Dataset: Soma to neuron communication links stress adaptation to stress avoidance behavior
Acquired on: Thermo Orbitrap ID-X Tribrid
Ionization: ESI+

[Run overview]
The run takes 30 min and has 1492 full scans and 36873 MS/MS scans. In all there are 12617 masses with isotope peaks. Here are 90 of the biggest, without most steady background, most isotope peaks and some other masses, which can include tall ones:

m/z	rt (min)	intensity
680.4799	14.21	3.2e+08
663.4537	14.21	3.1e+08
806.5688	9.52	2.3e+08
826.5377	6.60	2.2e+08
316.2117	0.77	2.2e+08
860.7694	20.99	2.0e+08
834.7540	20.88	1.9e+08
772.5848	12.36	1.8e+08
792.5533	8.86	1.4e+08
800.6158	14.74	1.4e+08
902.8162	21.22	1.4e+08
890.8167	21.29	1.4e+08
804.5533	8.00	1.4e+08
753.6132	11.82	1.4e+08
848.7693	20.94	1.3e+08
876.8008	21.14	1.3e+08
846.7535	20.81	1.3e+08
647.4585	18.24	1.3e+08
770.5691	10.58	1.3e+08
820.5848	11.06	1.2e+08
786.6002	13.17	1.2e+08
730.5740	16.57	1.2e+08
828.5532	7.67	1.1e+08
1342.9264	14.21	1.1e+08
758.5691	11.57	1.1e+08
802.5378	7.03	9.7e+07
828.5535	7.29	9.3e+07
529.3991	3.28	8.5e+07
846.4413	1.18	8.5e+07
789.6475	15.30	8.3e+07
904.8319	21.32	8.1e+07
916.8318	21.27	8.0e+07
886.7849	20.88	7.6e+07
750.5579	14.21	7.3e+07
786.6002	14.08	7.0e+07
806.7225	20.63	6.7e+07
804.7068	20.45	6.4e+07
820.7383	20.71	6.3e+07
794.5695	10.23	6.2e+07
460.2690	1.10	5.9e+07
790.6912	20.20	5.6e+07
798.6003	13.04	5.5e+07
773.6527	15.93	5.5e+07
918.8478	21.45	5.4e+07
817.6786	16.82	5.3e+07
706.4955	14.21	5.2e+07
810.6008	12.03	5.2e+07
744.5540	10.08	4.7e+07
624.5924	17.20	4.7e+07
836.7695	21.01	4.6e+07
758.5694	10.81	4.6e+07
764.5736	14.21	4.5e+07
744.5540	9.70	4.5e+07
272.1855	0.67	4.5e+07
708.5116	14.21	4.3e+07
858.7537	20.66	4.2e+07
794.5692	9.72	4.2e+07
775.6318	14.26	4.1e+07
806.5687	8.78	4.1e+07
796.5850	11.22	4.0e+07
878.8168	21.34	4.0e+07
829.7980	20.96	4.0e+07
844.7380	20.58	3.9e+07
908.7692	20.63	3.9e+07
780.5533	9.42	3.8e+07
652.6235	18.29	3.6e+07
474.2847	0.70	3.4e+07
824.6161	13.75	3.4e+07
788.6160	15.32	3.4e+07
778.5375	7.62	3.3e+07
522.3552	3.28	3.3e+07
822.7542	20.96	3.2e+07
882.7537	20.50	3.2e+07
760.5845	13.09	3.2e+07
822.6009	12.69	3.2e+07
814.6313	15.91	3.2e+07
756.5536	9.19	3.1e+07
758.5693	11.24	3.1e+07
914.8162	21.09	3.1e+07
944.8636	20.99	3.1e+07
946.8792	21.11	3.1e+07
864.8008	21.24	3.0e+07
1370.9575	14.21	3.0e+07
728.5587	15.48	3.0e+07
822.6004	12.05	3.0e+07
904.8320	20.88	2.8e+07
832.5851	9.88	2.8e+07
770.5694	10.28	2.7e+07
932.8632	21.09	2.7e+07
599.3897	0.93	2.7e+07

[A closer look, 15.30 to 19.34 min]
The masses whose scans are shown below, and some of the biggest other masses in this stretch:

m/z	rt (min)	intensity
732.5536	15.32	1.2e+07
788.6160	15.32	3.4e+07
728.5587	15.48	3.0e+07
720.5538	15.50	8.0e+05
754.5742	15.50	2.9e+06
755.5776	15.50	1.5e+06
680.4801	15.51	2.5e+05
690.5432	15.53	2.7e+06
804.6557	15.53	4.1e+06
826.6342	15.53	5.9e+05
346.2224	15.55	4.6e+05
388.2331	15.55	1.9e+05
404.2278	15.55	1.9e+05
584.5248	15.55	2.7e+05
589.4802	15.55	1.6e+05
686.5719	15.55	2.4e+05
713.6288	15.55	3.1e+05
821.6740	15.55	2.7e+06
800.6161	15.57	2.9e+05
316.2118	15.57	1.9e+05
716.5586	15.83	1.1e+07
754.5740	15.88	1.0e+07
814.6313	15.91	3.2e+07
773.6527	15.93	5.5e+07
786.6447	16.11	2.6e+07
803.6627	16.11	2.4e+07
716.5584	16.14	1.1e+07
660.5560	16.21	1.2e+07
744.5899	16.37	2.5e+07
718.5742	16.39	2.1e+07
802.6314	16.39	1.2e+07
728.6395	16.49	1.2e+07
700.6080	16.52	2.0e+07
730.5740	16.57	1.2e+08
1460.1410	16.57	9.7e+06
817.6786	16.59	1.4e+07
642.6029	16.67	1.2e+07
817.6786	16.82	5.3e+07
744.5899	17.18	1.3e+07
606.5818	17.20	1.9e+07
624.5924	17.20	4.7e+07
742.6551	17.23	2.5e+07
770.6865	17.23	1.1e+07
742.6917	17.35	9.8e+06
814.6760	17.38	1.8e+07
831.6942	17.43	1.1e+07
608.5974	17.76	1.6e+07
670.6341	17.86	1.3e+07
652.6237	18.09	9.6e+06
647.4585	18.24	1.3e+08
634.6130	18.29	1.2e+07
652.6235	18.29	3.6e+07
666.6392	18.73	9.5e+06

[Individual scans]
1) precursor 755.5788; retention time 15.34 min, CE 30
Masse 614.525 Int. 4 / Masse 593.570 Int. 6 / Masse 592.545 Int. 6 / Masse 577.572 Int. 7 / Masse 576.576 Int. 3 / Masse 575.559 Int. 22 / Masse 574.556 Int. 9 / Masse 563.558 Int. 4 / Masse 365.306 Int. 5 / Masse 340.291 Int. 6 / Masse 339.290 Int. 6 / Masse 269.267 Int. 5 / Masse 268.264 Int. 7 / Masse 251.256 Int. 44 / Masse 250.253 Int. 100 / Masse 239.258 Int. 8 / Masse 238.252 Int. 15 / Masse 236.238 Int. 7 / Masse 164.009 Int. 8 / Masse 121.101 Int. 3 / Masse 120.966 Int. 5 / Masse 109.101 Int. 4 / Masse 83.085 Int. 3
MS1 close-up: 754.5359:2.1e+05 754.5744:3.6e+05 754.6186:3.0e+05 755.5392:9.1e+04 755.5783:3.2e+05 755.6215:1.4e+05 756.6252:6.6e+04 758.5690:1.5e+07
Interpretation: Ion formula probably C43H81NO7P+. The selected precursor is its M+1 isotope peak.

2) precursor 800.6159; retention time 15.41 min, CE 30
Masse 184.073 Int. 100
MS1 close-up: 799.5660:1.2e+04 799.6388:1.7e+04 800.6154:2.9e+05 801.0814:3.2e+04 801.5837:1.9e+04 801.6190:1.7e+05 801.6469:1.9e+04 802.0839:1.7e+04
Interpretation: Composition C45H87NO8P+; not identified further. Class: Glycerophospholipids.
Assigned peaks:
  184.073 = C5H15NO4P+

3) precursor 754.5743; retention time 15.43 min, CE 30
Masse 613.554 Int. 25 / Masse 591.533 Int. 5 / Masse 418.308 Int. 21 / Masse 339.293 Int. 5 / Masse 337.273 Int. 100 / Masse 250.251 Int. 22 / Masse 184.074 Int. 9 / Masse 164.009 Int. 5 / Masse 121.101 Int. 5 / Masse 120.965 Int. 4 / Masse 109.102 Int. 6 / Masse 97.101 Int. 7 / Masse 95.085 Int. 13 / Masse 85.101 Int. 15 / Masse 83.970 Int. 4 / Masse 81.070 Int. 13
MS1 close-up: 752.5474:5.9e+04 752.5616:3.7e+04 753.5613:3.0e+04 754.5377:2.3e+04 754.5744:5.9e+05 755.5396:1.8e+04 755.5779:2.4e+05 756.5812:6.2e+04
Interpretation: Composition C43H81NO7P+; not identified further. Class: Glycerophospholipids.
Assigned peaks:
  81.070 = C6H9+
  85.101 = C6H13+
  95.085 = C7H11+
  97.101 = C7H13+
  109.102 = C8H13+
  121.101 = C9H13+
  337.273 = C21H37O3+
  418.308 = C22H45NO4P+
  591.533 = C38H71O4+
  613.554 = C41H73O3+

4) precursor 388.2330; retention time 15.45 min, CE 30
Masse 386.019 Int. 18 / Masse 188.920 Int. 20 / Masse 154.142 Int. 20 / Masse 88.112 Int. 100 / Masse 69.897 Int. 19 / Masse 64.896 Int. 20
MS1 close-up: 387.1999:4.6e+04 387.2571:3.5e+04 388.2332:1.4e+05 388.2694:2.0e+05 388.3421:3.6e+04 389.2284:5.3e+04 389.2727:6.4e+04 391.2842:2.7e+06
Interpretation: Ion formula probably C19H34NO7+. This ion alone may not settle the call. The spectrum may be mixed.
Assigned peaks:
  88.112 = C5H14N+

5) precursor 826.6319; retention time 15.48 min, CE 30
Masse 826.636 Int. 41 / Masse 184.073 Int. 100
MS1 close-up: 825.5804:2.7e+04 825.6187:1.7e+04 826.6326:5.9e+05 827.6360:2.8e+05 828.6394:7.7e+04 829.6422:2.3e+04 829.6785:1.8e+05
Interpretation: Ion formula probably C45H90NNaO8P+. This ion alone may not settle the call.

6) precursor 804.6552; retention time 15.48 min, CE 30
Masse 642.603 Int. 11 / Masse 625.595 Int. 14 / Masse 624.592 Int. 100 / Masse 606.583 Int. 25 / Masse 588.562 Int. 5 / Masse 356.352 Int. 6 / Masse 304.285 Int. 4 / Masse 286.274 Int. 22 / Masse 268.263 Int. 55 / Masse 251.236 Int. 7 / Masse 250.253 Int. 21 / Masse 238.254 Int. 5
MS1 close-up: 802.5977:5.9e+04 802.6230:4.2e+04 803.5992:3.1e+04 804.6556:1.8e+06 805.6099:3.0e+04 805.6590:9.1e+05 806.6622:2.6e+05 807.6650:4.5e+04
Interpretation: [M+H]+ of HexCer 39:0;O4, C45H89NO10.
Assigned peaks:
  250.253 = C17H32N+
  251.236 = C17H31O+
  268.263 = C17H34NO+
  286.274 = C17H36NO2+
  356.352 = C22H46NO2+
  624.592 = C39H78NO4+
  642.603 = C39H80NO5+

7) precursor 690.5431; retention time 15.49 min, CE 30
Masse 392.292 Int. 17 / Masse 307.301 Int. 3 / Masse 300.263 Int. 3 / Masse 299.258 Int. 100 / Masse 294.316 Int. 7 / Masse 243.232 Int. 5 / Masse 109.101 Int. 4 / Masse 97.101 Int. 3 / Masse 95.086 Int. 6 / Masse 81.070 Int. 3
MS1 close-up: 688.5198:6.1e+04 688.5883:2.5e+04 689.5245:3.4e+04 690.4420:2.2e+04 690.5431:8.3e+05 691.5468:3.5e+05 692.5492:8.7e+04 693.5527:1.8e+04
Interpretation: Likely formula C38H76NO7P ([M+H]+, ion C38H77NO7P+). Class: Glycerophospholipids.
Assigned peaks:
  95.086 = C7H11+
  299.258 = C18H35O3+
  392.292 = C20H43NO4P+

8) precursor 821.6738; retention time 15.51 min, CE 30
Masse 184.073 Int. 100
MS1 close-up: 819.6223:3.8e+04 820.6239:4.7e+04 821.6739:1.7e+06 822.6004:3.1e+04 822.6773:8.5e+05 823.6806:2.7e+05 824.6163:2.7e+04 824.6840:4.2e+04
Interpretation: Composition C45H94N2O8P+; not identified further. Class: Glycerophospholipids.
Assigned peaks:
  184.073 = C5H15NO4P+

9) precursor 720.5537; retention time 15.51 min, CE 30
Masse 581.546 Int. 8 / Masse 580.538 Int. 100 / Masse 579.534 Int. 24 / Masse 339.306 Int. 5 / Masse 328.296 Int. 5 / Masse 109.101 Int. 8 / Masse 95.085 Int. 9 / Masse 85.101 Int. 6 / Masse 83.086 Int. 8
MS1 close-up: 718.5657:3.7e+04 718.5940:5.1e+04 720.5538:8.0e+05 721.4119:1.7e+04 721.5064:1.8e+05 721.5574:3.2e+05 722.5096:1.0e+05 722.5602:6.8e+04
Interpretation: Composition C39H79NO8P+; not identified further.

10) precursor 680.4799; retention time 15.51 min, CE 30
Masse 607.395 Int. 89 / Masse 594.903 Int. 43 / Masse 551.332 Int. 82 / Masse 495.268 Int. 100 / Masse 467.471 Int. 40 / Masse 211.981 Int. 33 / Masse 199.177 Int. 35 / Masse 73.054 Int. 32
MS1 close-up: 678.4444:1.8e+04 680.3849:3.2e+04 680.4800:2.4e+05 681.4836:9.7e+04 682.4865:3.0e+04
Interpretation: Ion formula probably C42H67NO4P+. This scan alone may not settle the call.

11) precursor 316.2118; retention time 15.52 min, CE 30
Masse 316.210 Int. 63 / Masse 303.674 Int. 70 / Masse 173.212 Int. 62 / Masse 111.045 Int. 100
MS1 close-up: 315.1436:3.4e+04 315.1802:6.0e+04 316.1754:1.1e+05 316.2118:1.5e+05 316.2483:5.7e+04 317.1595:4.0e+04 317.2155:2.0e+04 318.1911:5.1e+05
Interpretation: Ion formula probably C16H30NO5+. The spectrum may be mixed.

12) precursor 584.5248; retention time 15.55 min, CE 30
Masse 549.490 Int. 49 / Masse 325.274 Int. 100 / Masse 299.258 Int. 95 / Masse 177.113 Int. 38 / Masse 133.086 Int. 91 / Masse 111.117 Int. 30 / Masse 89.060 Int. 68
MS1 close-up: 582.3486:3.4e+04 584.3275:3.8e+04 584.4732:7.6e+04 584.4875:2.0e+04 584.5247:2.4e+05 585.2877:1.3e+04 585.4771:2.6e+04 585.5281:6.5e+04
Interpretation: Likely formula C35H66O5 ([M+NH4]+, ion C35H70NO5+). Class: Glycerolipids.
Assigned peaks:
  111.117 = C8H15+
  299.258 = C18H35O3+
  325.274 = C20H37O3+

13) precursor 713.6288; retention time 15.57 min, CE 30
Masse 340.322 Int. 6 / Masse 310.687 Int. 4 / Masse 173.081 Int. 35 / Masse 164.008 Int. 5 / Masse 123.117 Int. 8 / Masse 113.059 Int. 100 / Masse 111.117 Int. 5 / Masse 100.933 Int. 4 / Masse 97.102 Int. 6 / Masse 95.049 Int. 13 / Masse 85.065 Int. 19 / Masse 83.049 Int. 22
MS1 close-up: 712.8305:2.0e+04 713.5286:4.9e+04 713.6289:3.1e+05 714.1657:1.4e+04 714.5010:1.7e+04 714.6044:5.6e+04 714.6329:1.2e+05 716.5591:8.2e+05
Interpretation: Formula C43H84O7 ([M+H]+), rings plus double bonds: 2. No structure assigned.
Assigned peaks:
  83.049 = C5H7O+
  85.065 = C5H9O+
  95.049 = C6H7O+
  97.102 = C7H13+
  111.117 = C8H15+
  113.059 = C6H9O2+
  123.117 = C9H15+
  173.081 = C8H13O4+

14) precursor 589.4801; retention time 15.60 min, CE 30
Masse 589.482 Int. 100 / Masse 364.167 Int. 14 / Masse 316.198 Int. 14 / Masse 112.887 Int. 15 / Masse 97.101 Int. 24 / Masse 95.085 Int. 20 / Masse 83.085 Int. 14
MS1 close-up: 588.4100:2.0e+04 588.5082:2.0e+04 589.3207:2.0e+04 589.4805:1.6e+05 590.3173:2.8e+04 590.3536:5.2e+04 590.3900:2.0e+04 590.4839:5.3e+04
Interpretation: Elutes with scan 12, and the two masses fit one molecule, C35H66O5, as [M+NH4]+ there and [M+Na]+ here. That would make the ion C35H66NaO5+.
Assigned peaks:
  83.085 = C6H11+
  95.085 = C7H11+
  97.101 = C7H13+
  589.482 = C35H66NaO5+ precursor

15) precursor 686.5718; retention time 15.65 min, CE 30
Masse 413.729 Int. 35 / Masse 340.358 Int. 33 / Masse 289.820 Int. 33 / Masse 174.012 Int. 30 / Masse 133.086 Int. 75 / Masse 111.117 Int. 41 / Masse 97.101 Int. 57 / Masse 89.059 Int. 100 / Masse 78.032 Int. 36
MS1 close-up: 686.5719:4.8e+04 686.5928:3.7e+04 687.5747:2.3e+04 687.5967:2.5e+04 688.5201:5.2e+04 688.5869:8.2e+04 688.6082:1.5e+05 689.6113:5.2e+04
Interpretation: Ion formula probably C43H76NO5+.
Assigned peaks:
  97.101 = C7H13+
  111.117 = C8H15+

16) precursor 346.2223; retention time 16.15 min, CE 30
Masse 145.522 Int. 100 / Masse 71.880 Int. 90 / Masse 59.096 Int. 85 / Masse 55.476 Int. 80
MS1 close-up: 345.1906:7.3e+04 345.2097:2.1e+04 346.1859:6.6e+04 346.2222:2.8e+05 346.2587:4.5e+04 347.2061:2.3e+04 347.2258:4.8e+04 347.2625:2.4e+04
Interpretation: Ion formula probably C17H32NO6+. This scan alone may not settle the call. Much of the strong signal is not assigned to this ion.

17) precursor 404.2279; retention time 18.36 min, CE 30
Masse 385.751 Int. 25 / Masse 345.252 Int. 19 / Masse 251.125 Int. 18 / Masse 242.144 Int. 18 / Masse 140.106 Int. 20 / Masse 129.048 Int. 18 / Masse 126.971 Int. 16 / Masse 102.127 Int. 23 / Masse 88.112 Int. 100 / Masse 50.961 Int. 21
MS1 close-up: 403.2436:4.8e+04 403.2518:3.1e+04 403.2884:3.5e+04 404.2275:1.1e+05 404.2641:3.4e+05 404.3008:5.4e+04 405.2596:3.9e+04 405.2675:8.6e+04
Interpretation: Small ions: 140.106 C8H14NO+, 88.112 C5H14N+. No formula scored well. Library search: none. The spectrum may be mixed.

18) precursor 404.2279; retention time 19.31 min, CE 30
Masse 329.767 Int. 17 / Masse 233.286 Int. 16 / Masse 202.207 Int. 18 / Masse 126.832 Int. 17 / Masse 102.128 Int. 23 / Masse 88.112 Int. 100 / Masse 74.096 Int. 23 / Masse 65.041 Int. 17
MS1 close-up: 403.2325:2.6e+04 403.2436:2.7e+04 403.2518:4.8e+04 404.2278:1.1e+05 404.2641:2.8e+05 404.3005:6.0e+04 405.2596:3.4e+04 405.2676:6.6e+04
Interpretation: Small ions: 88.112 C5H14N+, 74.096 C4H12N+. No formula scored well. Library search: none. The spectrum may be mixed.

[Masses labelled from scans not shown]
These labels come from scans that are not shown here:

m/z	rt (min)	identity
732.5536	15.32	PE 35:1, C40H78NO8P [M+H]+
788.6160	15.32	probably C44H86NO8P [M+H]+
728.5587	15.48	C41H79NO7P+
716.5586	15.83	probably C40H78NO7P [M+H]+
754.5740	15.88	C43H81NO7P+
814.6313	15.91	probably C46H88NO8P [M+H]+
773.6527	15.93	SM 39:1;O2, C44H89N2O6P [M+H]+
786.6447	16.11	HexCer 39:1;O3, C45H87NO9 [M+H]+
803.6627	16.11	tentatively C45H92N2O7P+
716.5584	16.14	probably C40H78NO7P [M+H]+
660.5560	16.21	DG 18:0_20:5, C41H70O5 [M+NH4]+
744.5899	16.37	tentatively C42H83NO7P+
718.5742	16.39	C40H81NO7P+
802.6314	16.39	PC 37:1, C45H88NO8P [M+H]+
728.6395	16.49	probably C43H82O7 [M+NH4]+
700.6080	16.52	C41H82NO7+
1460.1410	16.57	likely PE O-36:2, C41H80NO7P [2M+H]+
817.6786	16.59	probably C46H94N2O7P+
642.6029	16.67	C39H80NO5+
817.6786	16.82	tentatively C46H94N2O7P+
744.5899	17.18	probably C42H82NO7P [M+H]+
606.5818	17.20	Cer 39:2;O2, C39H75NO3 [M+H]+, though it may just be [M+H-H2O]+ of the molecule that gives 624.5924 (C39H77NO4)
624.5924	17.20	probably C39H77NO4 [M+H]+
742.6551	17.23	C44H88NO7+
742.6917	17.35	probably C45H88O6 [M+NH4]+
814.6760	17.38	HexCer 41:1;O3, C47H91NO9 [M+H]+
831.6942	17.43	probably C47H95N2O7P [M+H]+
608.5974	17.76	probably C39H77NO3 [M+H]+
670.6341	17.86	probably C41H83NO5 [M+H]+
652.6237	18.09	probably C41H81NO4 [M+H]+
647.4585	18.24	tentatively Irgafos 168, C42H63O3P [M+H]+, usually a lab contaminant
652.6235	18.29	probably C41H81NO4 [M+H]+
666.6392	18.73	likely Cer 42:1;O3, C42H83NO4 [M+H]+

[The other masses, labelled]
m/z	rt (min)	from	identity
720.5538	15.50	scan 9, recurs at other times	probably C39H79NO8P+ (perhaps background, or a peak's tail)
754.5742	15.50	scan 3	C43H81NO7P+
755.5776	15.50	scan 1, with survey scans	probably an isotope peak of 754.5742
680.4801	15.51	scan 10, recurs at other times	tentatively C42H67NO4P+ (perhaps background, or a peak's tail)
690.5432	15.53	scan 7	probably C38H76NO7P [M+H]+
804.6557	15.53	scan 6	HexCer 39:0;O4, C45H89NO10 [M+H]+
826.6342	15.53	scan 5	tentatively C45H90NNaO8P+
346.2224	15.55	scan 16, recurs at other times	tentatively C17H32NO6+ (the spectrum may be mixed) (perhaps background, or a peak's tail)
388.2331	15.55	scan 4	tentatively C19H34NO7+ (the spectrum may be mixed)
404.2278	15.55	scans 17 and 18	unassigned
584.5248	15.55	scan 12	probably C35H66O5 [M+NH4]+
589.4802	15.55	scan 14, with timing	probably [M+Na]+ of the molecule that gives 584.5248 (C35H66O5)
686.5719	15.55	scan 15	tentatively C43H76NO5+
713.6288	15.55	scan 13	probably C43H84O7 [M+H]+
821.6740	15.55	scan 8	C45H94N2O8P+
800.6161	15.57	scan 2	C45H87NO8P+
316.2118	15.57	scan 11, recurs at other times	tentatively C16H30NO5+ (the spectrum may be mixed) (perhaps background, or a peak's tail)
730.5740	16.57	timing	probably [M+H]+ of the molecule that gives 1460.1410 (likely PE O-36:2)
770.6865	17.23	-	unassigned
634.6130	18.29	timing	probably [M+H-H2O]+ of the molecule that gives 652.6235 (C41H81NO4)

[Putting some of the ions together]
- At 15.55 min, 2 masses probably come from one molecule, C35H66O5: 584.5248 [M+NH4]+ and 589.4802 [M+Na]+.
- At 16.57 min, 2 masses probably come from one molecule, likely PE O-36:2 (C41H80NO7P): 1460.1410 [2M+H]+ and 730.5740 [M+H]+.
- At 18.29 min, 2 masses probably come from one molecule, C41H81NO4: 652.6235 [M+H]+ and 634.6130 [M+H-H2O]+.